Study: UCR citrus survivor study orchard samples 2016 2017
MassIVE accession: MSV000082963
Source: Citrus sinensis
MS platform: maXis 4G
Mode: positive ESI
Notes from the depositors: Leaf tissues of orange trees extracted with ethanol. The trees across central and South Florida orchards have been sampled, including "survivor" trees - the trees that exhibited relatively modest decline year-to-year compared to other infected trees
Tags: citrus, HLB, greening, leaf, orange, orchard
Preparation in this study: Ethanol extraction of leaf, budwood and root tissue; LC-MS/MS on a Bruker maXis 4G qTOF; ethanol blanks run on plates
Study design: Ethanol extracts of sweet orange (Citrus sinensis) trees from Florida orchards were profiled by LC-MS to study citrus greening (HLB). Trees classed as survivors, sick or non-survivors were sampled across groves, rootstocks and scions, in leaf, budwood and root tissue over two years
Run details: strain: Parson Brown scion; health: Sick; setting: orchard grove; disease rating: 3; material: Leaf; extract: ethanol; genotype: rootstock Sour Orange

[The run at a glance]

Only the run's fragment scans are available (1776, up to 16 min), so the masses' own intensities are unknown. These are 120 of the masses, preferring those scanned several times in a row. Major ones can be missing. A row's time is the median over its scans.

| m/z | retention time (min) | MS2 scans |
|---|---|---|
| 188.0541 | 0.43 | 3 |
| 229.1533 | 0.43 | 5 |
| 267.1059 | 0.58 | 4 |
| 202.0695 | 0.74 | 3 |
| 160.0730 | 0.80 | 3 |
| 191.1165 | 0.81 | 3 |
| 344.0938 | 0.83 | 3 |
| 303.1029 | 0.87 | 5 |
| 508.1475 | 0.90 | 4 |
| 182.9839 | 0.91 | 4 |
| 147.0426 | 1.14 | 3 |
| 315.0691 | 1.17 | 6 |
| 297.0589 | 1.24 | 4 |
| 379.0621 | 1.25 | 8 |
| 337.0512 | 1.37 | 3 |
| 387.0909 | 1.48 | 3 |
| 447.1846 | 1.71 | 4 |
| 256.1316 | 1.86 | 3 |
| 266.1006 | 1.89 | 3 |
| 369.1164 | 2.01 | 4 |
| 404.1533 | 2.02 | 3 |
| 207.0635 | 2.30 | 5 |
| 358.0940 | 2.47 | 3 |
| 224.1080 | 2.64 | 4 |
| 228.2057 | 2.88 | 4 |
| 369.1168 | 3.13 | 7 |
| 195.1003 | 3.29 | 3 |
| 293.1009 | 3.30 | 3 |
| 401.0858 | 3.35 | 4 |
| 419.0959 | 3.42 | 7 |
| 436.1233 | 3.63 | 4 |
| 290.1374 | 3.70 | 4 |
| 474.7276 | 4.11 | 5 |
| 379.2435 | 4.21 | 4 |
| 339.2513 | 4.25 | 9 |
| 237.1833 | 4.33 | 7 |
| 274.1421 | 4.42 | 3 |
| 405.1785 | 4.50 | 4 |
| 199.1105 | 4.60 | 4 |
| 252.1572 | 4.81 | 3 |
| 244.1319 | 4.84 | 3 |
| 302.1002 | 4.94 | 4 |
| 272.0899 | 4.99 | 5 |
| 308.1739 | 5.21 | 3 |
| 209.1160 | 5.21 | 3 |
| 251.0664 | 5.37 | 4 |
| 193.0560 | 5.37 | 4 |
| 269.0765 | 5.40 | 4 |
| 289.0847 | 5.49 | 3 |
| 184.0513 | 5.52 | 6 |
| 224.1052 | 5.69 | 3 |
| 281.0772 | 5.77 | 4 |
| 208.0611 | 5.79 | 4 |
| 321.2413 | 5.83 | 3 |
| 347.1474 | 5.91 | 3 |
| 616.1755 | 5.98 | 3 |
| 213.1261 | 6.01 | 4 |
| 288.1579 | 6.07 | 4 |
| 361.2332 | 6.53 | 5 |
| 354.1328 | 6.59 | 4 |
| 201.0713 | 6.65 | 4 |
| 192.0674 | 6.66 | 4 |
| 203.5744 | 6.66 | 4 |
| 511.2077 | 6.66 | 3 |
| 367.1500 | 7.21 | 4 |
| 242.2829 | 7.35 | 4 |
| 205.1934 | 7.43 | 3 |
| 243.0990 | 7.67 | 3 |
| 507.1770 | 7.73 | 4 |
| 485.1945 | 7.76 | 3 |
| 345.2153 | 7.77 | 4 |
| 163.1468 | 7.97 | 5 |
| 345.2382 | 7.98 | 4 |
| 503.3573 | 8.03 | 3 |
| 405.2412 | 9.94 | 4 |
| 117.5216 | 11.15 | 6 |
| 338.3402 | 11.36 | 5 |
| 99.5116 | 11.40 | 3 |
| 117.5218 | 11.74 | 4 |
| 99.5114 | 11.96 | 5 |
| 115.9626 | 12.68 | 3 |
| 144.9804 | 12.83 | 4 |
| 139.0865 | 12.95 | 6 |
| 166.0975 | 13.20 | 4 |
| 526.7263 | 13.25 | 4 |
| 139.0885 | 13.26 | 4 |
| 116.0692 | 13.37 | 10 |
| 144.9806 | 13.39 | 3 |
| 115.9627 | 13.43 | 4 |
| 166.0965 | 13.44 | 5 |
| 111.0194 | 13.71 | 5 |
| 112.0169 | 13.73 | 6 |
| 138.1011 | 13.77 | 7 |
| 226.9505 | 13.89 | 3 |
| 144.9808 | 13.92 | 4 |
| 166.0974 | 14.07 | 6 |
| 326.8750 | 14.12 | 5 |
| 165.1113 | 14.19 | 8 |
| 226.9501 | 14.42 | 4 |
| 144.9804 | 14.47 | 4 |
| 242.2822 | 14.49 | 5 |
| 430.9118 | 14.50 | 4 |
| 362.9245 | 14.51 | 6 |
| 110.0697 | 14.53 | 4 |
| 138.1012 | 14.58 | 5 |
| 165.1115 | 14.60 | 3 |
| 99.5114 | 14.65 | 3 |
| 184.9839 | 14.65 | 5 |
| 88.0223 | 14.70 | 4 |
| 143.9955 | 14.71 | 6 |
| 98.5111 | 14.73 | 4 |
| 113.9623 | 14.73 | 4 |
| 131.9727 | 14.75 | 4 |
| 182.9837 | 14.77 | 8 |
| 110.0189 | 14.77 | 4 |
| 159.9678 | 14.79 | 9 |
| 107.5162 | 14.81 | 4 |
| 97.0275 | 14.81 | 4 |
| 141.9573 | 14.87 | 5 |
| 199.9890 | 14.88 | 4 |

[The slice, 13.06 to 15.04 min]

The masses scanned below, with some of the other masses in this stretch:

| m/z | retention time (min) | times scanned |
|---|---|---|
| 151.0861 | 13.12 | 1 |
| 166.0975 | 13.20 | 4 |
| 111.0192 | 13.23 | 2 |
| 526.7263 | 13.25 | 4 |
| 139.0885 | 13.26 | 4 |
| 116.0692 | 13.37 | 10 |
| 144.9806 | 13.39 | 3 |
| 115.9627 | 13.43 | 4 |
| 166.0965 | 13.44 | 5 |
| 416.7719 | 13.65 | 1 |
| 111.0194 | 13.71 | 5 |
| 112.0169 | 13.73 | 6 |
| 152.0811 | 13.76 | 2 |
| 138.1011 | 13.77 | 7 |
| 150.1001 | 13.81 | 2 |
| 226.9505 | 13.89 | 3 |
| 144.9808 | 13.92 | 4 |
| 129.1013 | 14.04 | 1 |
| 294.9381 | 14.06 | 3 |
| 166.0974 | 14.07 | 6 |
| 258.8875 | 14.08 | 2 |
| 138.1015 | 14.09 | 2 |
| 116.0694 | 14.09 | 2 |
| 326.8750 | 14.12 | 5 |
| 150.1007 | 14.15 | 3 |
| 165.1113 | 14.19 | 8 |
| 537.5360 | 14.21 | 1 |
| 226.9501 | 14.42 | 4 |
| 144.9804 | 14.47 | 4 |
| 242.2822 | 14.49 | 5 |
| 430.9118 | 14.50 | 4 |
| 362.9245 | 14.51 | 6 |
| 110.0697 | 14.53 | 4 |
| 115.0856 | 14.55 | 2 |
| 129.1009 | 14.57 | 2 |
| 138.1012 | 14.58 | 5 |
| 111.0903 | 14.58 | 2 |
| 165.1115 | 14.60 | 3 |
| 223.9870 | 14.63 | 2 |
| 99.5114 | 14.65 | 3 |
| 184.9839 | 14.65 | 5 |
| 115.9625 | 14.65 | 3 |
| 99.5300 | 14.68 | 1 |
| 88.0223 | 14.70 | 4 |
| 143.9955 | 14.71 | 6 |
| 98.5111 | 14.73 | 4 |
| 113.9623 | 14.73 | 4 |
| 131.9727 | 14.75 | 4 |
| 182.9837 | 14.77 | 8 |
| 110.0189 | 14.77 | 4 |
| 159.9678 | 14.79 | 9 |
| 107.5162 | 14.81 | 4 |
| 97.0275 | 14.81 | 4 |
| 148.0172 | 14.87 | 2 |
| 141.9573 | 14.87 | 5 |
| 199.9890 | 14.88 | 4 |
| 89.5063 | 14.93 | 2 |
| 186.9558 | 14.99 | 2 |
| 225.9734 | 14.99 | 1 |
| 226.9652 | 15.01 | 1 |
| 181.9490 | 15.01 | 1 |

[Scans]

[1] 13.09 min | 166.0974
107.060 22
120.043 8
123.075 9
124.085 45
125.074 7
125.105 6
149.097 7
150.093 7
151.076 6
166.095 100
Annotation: Ion formula probably C8H12N3O+. A better scan would help confirm this.

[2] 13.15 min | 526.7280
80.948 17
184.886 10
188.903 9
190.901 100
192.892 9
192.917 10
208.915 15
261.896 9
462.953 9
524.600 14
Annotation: Reads as inorganic or metal-containing ion.

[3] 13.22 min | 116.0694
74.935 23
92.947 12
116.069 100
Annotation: Ion formula probably C5H10NO2+.

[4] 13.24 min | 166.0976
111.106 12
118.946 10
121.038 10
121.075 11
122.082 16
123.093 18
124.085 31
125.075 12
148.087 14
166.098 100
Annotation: Mass differences fit H2O to 148.087, HNCO to 123.093. Low-mass fragments fit 121.075 C7H9N2+.

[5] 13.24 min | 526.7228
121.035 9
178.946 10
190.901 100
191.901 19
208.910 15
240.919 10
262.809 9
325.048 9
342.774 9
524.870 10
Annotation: Reads as inorganic or metal-containing ion.

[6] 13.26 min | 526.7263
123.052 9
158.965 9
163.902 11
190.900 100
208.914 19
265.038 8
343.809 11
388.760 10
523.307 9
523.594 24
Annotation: Reads as inorganic or metal-containing ion.

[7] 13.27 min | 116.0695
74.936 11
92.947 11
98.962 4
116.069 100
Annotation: Ion formula probably C5H10NO2+. A better scan would help confirm this.

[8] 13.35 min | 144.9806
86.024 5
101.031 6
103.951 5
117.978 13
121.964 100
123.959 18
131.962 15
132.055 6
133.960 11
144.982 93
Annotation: Reads as inorganic or metal-containing ion.

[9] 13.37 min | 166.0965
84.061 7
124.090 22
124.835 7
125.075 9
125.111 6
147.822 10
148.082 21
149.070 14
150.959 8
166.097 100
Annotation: Composition C8H12N3O+; not identified further. A better scan would help confirm this.

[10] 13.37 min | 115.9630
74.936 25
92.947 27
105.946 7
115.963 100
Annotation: Reads as inorganic or metal-containing ion. A better scan would help confirm this.

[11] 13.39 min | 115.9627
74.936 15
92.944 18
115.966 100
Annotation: Reads as inorganic or metal-containing ion. A better scan would help confirm this.

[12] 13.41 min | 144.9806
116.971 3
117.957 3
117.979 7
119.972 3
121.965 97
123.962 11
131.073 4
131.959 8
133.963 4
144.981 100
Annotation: Reads as inorganic or metal-containing ion.

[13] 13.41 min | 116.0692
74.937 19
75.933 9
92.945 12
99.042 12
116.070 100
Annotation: Ion formula probably C5H10NO2+. A better scan would help confirm this.

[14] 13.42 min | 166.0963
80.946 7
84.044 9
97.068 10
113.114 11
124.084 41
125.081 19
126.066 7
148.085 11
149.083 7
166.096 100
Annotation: Composition C8H12N3O+; not identified further. A better scan would help confirm this.

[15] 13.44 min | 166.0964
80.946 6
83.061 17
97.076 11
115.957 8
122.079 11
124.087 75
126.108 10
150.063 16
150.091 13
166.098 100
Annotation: Mass differences fit C2H2O to 124.087. Candidate ion formulas, none certain: C8H12N3O+ 0.69. If right, neutral C8H11N3O, [M+H]+. Assuming C8H12N3O+: fragment formulas: 124.087 C6H10N3+, 97.076 C5H9N2+.

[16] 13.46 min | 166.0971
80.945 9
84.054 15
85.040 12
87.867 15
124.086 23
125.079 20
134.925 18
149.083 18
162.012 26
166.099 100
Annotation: Mass differences fit C2H2O to 124.086. Low-mass fragments fit 85.040 C3H5N2O+.

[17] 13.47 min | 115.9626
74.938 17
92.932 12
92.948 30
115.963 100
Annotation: Reads as inorganic or metal-containing ion. A better scan would help confirm this.

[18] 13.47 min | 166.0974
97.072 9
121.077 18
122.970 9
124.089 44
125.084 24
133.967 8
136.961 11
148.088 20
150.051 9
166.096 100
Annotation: Ion formula probably C8H12N3O+. A better scan would help confirm this.

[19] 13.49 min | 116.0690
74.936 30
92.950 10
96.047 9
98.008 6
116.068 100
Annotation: Composition C5H10NO2+; not identified further. A better scan would help confirm this.

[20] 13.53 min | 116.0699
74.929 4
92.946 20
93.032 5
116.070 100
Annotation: Composition C5H10NO2+; not identified further.

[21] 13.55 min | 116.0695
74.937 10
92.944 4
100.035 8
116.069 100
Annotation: Ion formula probably C5H10NO2+. A better scan would help confirm this.

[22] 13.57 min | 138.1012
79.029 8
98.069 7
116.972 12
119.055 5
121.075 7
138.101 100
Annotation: Likely formula C7H11N3 ([M+H]+, ion C7H12N3+).
Structure candidates for C7H11N3 [M+H]+, most likely first:
  4,5,6,7-tetrahydro-1H-indazol-5-amine, NC1CCc2[nH]ncc2C1, p=0.09
  2,3,4,5-tetrahydro-1H-indazol-4-amine, NC1CC=CC2=C1CNN2, p=0.04
  something else, p=0.87
Peak formulas, by exact mass:
  m/z 79.029 C4H3N2+ (loss of C3H9N)
  m/z 98.069 C4H8N3+ (loss of C3H4)
  m/z 121.075 C7H9N2+ (loss of NH3)
  m/z 138.101 C7H12N3+ (precursor)

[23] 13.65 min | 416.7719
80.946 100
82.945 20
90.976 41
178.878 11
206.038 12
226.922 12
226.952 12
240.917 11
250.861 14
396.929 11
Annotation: Reads as inorganic or metal-containing ion.

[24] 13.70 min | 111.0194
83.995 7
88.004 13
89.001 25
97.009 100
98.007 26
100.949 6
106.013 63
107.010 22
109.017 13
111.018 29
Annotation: Ion formula probably C2H8O3P+. A better scan would help confirm this.

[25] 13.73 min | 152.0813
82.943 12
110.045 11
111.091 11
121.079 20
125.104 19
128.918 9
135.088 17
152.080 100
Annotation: Ion formula probably C7H10N3O+. A better scan would help confirm this.

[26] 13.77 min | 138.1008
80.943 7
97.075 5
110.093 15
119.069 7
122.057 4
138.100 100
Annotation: Ion formula probably C7H12N3+. A better scan would help confirm this.

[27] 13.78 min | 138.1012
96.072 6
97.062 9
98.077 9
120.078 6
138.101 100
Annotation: Likely formula C7H11N3 ([M+H]+, ion C7H12N3+).

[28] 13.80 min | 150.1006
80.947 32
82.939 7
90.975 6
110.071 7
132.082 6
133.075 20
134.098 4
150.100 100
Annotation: Ion formula probably C8H12N3+. A better scan would help confirm this.

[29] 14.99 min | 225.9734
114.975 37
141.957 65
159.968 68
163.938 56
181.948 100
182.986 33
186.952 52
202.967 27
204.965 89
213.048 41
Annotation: Reads as inorganic or metal-containing ion.

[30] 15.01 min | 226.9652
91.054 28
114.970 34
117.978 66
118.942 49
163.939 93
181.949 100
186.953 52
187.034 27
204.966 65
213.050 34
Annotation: Reads as inorganic or metal-containing ion.

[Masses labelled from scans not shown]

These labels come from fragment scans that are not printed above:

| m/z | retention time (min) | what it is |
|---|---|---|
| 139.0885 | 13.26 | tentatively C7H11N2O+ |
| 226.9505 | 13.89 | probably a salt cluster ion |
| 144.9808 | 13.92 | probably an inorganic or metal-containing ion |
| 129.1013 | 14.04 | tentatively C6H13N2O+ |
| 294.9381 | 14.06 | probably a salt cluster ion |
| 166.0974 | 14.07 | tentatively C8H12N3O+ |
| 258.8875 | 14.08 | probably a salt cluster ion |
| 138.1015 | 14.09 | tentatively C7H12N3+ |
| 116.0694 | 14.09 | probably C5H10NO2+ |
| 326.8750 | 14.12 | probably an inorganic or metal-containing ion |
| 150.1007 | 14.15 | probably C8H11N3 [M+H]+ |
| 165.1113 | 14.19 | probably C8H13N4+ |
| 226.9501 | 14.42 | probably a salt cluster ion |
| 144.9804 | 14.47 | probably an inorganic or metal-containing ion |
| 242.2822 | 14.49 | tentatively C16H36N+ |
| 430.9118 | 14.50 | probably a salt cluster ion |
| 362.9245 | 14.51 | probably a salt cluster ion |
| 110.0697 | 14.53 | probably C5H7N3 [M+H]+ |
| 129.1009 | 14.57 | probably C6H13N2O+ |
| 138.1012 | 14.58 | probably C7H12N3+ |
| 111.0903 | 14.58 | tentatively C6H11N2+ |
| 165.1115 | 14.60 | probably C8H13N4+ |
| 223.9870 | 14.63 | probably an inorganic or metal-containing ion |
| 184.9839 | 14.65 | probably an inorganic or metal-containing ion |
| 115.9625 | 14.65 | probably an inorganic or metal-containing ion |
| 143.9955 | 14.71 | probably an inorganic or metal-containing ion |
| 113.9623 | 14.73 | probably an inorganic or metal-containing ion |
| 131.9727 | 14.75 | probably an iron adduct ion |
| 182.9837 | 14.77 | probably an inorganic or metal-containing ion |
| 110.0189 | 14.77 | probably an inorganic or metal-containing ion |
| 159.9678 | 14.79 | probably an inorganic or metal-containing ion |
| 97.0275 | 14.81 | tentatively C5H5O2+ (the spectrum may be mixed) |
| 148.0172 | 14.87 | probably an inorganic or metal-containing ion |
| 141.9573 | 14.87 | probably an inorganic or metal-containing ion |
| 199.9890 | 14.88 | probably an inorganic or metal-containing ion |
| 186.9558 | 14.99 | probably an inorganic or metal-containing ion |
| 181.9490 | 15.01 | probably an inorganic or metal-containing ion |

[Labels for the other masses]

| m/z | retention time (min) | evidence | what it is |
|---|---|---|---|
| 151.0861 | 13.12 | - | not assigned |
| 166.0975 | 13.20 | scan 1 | tentatively C8H12N3O+ |
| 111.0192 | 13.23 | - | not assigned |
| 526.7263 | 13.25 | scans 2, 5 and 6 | probably an inorganic or metal-containing ion |
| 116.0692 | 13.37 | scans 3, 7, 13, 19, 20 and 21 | tentatively C5H10NO2+ |
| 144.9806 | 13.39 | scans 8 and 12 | probably an inorganic or metal-containing ion |
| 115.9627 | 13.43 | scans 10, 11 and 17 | probably an inorganic or metal-containing ion |
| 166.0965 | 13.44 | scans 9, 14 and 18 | probably C8H12N3O+ |
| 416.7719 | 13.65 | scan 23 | probably an inorganic or metal-containing ion |
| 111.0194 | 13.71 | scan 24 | tentatively C2H8O3P+ |
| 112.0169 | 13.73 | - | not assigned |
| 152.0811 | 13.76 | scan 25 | tentatively C7H10N3O+ |
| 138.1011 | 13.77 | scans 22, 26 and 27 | probably C7H11N3 [M+H]+ |
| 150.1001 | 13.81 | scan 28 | tentatively C8H12N3+ |
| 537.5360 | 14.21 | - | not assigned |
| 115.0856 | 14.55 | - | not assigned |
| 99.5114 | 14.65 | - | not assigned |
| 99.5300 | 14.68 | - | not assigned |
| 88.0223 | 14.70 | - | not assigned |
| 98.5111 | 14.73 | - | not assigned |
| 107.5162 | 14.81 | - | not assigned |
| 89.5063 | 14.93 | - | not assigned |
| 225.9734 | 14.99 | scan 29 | probably an inorganic or metal-containing ion |
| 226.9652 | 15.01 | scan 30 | probably an inorganic or metal-containing ion |